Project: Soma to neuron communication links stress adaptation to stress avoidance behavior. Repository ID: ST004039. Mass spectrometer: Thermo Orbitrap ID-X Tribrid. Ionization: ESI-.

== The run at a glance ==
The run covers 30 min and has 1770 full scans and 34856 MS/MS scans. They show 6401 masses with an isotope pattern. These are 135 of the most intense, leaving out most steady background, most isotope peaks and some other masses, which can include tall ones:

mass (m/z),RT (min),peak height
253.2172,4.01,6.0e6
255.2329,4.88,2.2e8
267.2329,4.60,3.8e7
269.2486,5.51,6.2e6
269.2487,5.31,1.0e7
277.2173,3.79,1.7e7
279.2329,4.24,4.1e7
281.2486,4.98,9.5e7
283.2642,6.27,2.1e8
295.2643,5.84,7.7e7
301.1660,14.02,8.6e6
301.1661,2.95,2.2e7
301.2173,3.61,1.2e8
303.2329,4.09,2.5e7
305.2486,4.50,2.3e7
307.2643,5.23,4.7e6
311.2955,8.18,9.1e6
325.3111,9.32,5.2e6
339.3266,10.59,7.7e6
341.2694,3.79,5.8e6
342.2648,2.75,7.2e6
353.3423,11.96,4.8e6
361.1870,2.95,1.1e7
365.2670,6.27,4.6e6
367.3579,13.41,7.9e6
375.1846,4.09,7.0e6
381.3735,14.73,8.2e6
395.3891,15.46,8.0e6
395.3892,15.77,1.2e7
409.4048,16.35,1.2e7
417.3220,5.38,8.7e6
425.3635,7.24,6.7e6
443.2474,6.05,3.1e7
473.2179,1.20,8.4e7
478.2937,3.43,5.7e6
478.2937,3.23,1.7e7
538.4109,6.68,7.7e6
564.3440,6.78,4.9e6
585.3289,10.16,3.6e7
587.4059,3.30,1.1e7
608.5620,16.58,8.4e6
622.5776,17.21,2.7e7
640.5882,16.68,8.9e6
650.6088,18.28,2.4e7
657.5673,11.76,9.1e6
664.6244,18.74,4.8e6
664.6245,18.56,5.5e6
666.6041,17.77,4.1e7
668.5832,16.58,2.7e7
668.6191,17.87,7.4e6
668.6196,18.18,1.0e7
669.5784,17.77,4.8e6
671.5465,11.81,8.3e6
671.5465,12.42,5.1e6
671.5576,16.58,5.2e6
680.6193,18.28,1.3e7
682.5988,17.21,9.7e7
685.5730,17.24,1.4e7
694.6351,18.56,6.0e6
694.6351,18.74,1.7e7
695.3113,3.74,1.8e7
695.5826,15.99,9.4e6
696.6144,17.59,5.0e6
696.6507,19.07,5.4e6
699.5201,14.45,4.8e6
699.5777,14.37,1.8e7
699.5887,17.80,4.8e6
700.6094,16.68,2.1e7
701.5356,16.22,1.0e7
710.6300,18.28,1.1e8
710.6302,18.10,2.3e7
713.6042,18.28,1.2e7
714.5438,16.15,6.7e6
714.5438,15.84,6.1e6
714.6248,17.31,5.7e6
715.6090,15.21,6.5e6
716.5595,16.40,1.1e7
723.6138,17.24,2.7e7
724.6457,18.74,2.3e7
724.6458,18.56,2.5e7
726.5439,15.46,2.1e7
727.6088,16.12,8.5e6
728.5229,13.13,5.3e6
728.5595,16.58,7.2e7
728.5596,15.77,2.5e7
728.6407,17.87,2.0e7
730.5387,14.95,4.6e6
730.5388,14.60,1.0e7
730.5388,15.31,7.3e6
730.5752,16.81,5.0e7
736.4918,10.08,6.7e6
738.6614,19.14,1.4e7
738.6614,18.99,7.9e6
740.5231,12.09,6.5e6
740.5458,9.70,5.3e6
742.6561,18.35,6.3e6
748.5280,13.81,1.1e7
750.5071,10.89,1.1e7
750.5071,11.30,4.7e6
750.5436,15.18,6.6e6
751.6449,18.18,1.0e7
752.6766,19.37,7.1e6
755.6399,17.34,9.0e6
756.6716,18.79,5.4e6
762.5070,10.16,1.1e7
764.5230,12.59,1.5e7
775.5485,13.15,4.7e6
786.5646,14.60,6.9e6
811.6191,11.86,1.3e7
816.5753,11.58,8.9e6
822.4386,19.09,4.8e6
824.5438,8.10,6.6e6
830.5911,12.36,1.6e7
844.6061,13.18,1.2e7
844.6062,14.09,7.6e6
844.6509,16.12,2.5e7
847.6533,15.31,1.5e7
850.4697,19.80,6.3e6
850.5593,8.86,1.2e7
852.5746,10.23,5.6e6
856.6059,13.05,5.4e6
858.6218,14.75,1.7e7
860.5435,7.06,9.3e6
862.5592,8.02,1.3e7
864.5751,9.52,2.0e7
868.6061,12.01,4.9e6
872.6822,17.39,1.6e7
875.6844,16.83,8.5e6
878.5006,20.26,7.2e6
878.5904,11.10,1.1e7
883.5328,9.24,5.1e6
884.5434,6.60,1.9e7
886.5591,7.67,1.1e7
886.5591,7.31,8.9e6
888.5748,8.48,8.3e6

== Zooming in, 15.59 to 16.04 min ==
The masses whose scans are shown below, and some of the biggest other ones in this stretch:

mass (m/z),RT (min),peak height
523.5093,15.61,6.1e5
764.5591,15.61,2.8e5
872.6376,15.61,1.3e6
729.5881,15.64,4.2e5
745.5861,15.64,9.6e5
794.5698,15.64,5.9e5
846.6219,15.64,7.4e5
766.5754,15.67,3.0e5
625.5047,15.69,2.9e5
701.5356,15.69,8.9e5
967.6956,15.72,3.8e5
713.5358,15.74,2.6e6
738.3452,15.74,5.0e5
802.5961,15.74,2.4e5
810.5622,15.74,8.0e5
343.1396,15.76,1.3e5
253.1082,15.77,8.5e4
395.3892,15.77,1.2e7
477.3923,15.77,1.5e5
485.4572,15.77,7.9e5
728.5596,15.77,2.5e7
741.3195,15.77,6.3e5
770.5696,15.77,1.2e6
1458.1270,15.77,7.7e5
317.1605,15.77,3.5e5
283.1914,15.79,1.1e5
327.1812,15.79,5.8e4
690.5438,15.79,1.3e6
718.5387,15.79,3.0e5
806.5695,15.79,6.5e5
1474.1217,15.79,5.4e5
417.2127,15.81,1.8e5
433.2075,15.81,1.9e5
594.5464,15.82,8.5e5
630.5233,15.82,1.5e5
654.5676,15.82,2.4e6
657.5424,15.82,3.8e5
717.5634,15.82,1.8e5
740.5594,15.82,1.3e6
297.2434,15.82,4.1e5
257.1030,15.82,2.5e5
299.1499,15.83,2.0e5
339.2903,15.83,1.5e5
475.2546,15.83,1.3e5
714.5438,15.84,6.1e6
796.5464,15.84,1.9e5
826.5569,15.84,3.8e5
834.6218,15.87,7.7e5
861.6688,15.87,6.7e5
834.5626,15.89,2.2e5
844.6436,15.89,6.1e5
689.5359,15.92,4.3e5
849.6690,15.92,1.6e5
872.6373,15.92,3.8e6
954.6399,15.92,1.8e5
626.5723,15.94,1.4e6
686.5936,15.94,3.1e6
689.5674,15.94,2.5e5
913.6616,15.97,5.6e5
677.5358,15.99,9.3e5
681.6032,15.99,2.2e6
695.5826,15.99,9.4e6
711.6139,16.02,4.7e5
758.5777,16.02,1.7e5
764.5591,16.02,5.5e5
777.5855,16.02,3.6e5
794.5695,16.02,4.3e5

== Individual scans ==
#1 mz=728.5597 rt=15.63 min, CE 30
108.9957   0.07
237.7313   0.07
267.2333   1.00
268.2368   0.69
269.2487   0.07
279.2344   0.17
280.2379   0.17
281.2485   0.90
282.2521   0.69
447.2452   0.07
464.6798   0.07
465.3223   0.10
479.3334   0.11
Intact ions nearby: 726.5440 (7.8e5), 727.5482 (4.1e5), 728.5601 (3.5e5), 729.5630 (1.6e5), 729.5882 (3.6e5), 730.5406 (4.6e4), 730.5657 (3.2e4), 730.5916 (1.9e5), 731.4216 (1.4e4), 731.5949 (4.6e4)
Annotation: Ion C41H79NO7P-, likely [M-H]- of C41H80NO7P; structure open. Class: Glycerophospholipids.
Peaks:
  267.2333 C17H31O2-
  269.2487 C17H33O2-
  281.2485 C18H33O2-

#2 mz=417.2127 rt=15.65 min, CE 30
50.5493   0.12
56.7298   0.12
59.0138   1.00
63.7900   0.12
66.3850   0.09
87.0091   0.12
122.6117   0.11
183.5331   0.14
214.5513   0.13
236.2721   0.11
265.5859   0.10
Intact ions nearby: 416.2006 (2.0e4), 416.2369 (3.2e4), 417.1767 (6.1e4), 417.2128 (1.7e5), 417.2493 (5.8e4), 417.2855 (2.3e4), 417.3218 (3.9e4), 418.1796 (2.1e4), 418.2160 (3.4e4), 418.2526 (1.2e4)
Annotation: Best ion formula, uncertain: C20H33O9-. The spectrum may be mixed.
Peaks:
  59.0138 C2H3O2-
  87.0091 C3H3O3-

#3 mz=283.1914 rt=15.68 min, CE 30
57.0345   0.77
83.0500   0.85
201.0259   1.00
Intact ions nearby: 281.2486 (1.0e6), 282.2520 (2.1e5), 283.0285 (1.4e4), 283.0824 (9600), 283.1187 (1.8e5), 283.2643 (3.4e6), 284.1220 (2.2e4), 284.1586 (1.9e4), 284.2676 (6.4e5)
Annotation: Ion formula C16H27O4-; adduct and structure open. This scan alone may not settle the call. The spectrum may be mixed.
Peaks:
  57.0345 C3H5O-
  83.0500 C5H7O-

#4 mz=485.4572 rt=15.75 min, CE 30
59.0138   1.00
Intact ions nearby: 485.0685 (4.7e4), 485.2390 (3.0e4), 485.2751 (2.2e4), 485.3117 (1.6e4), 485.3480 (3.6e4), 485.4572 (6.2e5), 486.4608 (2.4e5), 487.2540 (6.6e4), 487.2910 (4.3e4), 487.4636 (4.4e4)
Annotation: Best ion formula, uncertain: C30H61O4-.
Peaks:
  59.0138 C2H3O2-

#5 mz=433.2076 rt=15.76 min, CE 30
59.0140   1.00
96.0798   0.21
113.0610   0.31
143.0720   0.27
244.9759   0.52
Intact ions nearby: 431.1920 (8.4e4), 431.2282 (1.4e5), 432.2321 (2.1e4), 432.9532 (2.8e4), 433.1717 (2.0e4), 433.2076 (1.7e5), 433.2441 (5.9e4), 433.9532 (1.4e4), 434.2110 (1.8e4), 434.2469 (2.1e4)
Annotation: Best ion formula, uncertain: C20H33O10-.
Peaks:
  59.0140 C2H3O2-
  113.0610 C6H9O2-
  143.0720 C7H11O3-

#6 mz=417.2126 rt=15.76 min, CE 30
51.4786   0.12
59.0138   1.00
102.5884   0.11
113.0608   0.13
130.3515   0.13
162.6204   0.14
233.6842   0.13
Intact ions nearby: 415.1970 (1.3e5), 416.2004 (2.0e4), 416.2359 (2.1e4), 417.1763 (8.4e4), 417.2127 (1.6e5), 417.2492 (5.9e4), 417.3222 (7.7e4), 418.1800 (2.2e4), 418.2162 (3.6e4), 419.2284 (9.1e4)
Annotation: Ion formula C20H33O9-; adduct and structure open. The spectrum may be mixed.
Peaks:
  59.0138 C2H3O2-
  113.0608 C6H9O2-

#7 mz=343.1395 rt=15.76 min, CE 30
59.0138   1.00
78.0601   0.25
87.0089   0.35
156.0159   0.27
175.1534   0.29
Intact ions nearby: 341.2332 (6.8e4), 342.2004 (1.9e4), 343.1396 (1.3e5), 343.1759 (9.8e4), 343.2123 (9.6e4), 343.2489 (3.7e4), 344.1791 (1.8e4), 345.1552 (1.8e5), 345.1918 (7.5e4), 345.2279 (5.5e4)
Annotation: Best ion formula, uncertain: C16H23O8-. The spectrum may be mixed.
Peaks:
  59.0138 C2H3O2-
  87.0089 C3H3O3-

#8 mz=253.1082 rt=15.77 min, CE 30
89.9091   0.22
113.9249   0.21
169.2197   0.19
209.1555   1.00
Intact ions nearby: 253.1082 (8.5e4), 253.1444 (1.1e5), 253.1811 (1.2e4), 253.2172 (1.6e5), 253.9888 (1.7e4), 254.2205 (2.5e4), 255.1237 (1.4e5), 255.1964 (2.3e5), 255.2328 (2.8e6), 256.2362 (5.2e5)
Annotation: Best ion formula, uncertain: C13H17O5-. Another ion of the same compound would help confirm this. Some main peaks are unassigned, so the spectrum may be mixed. The spectrum may be mixed.

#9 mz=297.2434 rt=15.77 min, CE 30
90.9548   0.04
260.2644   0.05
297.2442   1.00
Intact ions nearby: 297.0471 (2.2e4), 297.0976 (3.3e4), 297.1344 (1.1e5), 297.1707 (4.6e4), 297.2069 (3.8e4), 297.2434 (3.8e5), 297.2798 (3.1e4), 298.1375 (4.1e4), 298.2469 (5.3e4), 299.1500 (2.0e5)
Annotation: Best ion formula, uncertain: C18H33O3-. This scan alone may not settle the call.

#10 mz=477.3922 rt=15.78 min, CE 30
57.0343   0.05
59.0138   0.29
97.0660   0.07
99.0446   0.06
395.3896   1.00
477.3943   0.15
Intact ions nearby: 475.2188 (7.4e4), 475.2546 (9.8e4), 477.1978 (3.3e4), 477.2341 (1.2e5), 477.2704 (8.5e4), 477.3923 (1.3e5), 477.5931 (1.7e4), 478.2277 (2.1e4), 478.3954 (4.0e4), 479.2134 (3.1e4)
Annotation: No confident formula. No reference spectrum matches. The spectrum may be mixed.

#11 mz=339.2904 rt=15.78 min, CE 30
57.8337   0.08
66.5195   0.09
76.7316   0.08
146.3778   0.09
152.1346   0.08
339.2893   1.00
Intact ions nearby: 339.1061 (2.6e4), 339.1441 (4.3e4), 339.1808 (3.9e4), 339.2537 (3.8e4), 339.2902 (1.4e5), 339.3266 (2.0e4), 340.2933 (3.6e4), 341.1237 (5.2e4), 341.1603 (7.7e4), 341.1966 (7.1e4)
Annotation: Best ion formula, uncertain: C21H39O3-. This scan alone may not settle the call. The spectrum may be mixed.

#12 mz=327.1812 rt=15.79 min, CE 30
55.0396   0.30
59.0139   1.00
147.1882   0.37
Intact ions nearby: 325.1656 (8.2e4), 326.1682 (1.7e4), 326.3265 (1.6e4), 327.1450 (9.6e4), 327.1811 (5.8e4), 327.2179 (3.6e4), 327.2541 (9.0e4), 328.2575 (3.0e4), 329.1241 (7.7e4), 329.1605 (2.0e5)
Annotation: Best ion formula, uncertain: C17H27O6-. The spectrum may be mixed.
Peaks:
  59.0139 C2H3O2-

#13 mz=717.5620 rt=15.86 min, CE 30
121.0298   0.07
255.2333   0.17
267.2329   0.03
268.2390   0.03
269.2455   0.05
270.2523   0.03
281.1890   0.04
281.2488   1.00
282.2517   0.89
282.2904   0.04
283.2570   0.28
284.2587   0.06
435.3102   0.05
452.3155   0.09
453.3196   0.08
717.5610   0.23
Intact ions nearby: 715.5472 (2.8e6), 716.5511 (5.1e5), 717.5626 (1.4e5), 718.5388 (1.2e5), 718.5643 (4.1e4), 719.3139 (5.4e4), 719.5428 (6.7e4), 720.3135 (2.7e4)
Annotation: Likely the lipid PE O-35:1 (C40H80NO7P, [M-H]-). The selected precursor is its M+1 isotope peak.

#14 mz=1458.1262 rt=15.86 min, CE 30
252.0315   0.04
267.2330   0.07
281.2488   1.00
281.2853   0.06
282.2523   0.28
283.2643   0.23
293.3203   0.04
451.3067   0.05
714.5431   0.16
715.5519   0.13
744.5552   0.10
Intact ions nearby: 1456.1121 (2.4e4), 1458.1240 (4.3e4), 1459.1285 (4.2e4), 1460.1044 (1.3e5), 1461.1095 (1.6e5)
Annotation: This mass peaks at the same time as that of scan 1, and the two masses fit one molecule, C41H80NO7P, as [M-H]- there and [2M-H]- here. Likely the lipid PE O-36:2 (C41H80NO7P, [2M-H]-). Another ion of the same compound would help confirm this.
Peaks:
  267.2330 C17H31O2-
  281.2488 C18H33O2-
  281.2853 C19H37O-
  283.2643 C18H35O2-
  451.3067 C26H43O6-

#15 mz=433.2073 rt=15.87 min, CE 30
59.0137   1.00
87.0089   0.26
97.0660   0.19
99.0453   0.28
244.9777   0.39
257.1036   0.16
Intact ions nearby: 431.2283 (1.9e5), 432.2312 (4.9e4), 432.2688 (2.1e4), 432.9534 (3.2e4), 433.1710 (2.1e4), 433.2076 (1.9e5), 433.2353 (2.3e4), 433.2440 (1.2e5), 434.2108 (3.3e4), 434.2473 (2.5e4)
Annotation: Best ion formula, uncertain: C20H33O10-. This scan alone may not settle the call. The spectrum may be mixed.
Peaks:
  59.0137 C2H3O2-
  87.0089 C3H3O3-
  97.0660 C6H9O-
  99.0453 C5H7O2-
  257.1036 C12H17O6-

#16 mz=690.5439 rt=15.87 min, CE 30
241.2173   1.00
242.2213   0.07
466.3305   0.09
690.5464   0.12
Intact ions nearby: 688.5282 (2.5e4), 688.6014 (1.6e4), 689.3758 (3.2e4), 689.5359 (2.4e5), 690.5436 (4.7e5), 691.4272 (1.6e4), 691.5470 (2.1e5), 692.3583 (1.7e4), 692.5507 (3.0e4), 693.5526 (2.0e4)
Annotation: Likely the lipid PE O-33:0 (C38H78NO7P, [M-H]-).
Peaks:
  241.2173 C15H29O2-
  466.3305 C23H49NO6P-
  690.5464 C38H77NO7P- (precursor)

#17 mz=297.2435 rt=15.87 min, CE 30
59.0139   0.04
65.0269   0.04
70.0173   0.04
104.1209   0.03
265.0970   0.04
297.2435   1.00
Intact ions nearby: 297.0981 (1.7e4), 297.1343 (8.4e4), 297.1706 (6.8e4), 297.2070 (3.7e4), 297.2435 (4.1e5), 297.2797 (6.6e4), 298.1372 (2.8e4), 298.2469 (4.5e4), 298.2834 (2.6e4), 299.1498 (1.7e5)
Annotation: Best ion formula, uncertain: C18H33O3-. This scan alone may not settle the call.

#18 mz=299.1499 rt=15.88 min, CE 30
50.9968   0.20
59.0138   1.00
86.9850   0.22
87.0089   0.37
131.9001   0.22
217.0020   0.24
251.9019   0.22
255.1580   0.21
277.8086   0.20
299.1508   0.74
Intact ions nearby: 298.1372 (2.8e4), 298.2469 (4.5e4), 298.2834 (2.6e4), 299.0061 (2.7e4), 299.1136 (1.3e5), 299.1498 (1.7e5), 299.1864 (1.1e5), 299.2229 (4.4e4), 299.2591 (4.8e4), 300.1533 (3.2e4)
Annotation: Ion formula C15H23O6-; adduct and structure open. This scan alone may not settle the call. The spectrum may be mixed.

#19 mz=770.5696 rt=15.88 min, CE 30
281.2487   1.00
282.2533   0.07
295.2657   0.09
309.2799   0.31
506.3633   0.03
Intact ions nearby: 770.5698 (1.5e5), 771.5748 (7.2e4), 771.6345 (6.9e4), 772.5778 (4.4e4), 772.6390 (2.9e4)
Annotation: Ion C43H81NO8P-, likely [M-H]- of C43H82NO8P; structure open. Class: Glycerophospholipids.
Peaks:
  281.2487 C18H33O2-
  309.2799 C20H37O2-

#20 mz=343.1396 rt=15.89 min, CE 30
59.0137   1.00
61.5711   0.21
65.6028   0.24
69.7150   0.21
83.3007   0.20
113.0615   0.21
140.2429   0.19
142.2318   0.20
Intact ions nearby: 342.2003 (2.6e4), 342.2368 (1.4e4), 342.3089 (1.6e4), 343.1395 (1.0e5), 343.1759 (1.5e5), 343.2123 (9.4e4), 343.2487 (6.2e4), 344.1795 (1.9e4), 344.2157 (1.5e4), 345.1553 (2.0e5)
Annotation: Ion formula C16H23O8-; adduct and structure open. The spectrum may be mixed.

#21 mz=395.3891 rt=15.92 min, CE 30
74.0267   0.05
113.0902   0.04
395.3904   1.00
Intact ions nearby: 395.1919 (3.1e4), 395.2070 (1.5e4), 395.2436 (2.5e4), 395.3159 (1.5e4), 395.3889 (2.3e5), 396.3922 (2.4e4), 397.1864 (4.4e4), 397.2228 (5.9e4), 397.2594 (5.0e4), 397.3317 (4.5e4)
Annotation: Ion formula C26H51O2-; adduct and structure open. This scan alone may not settle the call.

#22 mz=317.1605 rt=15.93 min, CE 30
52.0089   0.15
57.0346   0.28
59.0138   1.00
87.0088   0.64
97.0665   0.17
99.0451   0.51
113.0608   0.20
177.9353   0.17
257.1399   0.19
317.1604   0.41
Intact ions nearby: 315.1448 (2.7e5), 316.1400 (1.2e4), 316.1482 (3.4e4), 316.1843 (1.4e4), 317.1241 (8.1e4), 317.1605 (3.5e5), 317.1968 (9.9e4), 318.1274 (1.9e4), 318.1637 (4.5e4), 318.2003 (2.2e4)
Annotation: Ion formula C15H25O7-; adduct and structure open.
Peaks:
  57.0346 C3H5O-
  59.0138 C2H3O2-
  87.0088 C3H3O3-
  97.0665 C6H9O-
  99.0451 C5H7O2-
  113.0608 C6H9O2-
  257.1399 C13H21O5-
  317.1604 C15H25O7- (precursor)

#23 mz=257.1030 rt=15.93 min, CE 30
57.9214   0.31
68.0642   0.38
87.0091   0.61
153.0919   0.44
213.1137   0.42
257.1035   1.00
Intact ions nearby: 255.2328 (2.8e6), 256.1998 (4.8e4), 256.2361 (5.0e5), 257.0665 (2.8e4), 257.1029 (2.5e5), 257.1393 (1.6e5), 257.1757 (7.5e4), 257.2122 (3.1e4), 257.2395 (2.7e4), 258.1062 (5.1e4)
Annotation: Ion formula C12H17O6-; adduct and structure open.
Candidates for C12H18O6 [M-H]-, with the chance of each:
  2,6-diacetyl-3-methylheptanedioic acid, CC(=O)C(CCC(C)C(C(C)=O)C(=O)O)C(=O)O, p=0.18
  2,7-diacetyloctanedioic acid, CC(=O)C(CCCCC(C(C)=O)C(=O)O)C(=O)O, p=0.03
  none of these, p=0.79
Peaks:
  87.0091 C3H3O3-
  153.0919 C9H13O2-
  213.1137 C11H17O4-
  257.1035 C12H17O6- (precursor)

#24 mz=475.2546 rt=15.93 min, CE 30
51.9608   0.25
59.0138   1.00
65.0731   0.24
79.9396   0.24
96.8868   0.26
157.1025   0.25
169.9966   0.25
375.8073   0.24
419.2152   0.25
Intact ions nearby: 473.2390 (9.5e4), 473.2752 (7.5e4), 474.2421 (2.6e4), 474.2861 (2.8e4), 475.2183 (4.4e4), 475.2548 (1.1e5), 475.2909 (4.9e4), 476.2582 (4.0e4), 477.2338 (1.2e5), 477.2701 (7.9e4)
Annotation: Ion formula C23H39O10-; adduct and structure open. This scan alone may not settle the call. Some main peaks are unassigned, so the spectrum may be mixed.

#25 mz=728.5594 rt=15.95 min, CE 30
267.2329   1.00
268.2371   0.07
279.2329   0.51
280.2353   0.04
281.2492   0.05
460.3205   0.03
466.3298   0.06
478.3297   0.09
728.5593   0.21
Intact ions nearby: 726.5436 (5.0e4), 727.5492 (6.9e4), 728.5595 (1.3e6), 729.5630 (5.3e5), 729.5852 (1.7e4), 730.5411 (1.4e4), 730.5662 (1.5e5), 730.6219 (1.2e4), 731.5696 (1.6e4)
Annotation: Elutes with scan 14, and together they fit one molecule, C41H80NO7P, as [2M-H]- there and [M-H]- here. The ion is then C41H79NO7P-.
Peaks:
  267.2329 C17H31O2-
  279.2329 C18H31O2-
  281.2492 C18H33O2-
  466.3298 C23H49NO6P-
  478.3297 C24H49NO6P-
  728.5593 C41H79NO7P- (precursor)

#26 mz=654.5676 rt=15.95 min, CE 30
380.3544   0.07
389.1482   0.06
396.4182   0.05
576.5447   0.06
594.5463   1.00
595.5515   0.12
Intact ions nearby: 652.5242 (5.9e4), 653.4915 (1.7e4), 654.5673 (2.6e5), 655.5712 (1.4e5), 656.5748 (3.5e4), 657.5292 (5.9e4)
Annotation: Best ion formula, uncertain: C39H76NO6-.
Peaks:
  380.3544 C24H46NO2-
  594.5463 C37H72NO4-

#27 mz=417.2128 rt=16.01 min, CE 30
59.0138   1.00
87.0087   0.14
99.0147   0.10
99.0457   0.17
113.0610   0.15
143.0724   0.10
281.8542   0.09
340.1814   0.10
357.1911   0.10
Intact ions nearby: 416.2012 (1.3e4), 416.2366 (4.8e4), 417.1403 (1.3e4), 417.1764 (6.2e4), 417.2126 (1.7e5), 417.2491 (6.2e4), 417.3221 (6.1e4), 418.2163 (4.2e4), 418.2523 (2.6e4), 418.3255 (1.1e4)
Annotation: Ion formula C20H33O9-; adduct and structure open.
Peaks:
  59.0138 C2H3O2-
  87.0087 C3H3O3-
  99.0457 C5H7O2-
  113.0610 C6H9O2-
  357.1911 C18H29O7-

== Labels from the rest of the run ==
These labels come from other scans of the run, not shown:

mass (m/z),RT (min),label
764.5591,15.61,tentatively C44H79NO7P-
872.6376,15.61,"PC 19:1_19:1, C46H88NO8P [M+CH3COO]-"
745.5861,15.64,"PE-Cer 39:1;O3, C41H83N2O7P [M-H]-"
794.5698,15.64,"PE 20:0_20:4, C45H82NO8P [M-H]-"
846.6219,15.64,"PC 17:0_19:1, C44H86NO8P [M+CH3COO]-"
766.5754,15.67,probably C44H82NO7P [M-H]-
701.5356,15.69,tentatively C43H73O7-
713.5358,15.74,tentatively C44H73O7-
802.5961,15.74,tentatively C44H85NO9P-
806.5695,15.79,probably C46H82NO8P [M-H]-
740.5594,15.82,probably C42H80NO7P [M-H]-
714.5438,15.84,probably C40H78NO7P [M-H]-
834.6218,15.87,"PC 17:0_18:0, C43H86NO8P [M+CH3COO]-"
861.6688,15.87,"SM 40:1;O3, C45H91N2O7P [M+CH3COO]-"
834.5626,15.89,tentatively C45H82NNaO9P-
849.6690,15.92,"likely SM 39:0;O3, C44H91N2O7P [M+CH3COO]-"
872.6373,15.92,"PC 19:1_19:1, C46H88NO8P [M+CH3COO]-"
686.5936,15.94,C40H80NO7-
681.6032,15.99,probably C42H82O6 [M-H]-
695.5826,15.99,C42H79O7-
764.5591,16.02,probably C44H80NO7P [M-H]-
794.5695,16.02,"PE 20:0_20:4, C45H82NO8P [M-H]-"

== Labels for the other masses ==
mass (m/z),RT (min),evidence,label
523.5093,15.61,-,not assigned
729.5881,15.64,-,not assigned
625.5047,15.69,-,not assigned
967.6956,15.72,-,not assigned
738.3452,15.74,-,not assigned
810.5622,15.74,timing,probably [M-H+CH3COONa]- of the molecule that gives 1458.1270 (likely PE O-36:2)
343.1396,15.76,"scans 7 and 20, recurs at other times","tentatively C16H23O8- (the spectrum may be mixed) (perhaps background, or a peak's tail)"
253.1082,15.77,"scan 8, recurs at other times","tentatively C13H17O5- (the spectrum may be mixed) (perhaps background, or a peak's tail)"
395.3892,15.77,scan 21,probably C26H51O2-
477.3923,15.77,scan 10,not assigned
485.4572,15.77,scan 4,tentatively C30H61O4-
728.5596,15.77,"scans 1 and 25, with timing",probably [M-H]- of the molecule that gives 1458.1270 (likely PE O-36:2)
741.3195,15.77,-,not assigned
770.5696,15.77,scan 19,probably C43H82NO8P [M-H]-
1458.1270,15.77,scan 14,"likely PE O-36:2, C41H80NO7P [2M-H]-"
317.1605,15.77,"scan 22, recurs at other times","C15H25O7- (perhaps background, or a peak's tail)"
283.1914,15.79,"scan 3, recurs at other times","probably C16H27O4- (the spectrum may be mixed) (perhaps background, or a peak's tail)"
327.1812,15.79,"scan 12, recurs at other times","tentatively C17H27O6- (the spectrum may be mixed) (perhaps background, or a peak's tail)"
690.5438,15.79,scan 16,"likely PE O-33:0, C38H78NO7P [M-H]-"
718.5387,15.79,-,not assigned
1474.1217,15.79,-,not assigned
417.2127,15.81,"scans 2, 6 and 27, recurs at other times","tentatively C20H33O9- (the spectrum may be mixed) (perhaps background, or a peak's tail)"
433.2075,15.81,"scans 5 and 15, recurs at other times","tentatively C20H33O10- (perhaps background, or a peak's tail)"
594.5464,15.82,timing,probably [M-H]- of the molecule that gives 654.5676 (tentatively C37H73NO4)
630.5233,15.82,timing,probably [M+Cl]- of the molecule that gives 654.5676 (tentatively C37H73NO4)
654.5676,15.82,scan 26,"tentatively C39H76NO6-, which with 594.5464, 630.5233 and 657.5424 fits [M+CH3COO]- of C37H73NO4"
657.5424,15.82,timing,probably [M+NO3]- of the molecule that gives 654.5676 (tentatively C37H73NO4)
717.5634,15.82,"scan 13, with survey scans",probably an isotope peak of 714.5438
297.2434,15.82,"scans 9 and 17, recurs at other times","tentatively C18H33O3- (perhaps background, or a peak's tail)"
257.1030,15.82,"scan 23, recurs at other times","C12H17O6- (perhaps background, or a peak's tail)"
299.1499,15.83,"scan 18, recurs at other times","probably C15H23O6- (the spectrum may be mixed) (perhaps background, or a peak's tail)"
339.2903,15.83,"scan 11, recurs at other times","tentatively C21H39O3- (the spectrum may be mixed) (perhaps background, or a peak's tail)"
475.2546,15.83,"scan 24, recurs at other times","probably C23H39O10- (the spectrum may be mixed) (perhaps background, or a peak's tail)"
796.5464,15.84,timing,probably [M-H+CH3COONa]- of the molecule that gives 714.5438 (C40H78NO7P)
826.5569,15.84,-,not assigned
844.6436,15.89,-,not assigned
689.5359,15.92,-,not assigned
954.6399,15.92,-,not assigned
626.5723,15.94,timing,probably [M-H]- of the molecule that gives 686.5936 (C38H77NO5)
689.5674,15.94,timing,probably [M+NO3]- of the molecule that gives 686.5936 (C38H77NO5)
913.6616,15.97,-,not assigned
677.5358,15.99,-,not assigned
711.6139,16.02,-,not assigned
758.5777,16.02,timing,probably [M+NO3]- of the molecule that gives 695.5826 (C42H80O7)
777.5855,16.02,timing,probably [M-H+CH3COONa]- of the molecule that gives 695.5826 (C42H80O7)

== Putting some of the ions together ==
- At 15.77 min, 3 masses probably come from one molecule, likely PE O-36:2 (C41H80NO7P): 1458.1270 [2M-H]-, 728.5596 [M-H]- and 810.5622 [M-H+CH3COONa]-.
- At 15.82 min, 4 masses probably come from one molecule, C37H73NO4: 654.5676 [M+CH3COO]-, 594.5464 [M-H]-, 630.5233 [M+Cl]- and 657.5424 [M+NO3]-.
- At 15.84 min, 2 masses probably come from one molecule, C40H78NO7P: 714.5438 [M-H]- and 796.5464 [M-H+CH3COONa]-.
- At 15.94 min, 3 masses probably come from one molecule, C38H77NO5: 686.5936 [M+CH3COO]-, 626.5723 [M-H]- and 689.5674 [M+NO3]-.
- At 15.99 min, 3 masses probably come from one molecule, C42H80O7: 695.5826 [M-H]-, 758.5777 [M+NO3]- and 777.5855 [M-H+CH3COONa]-.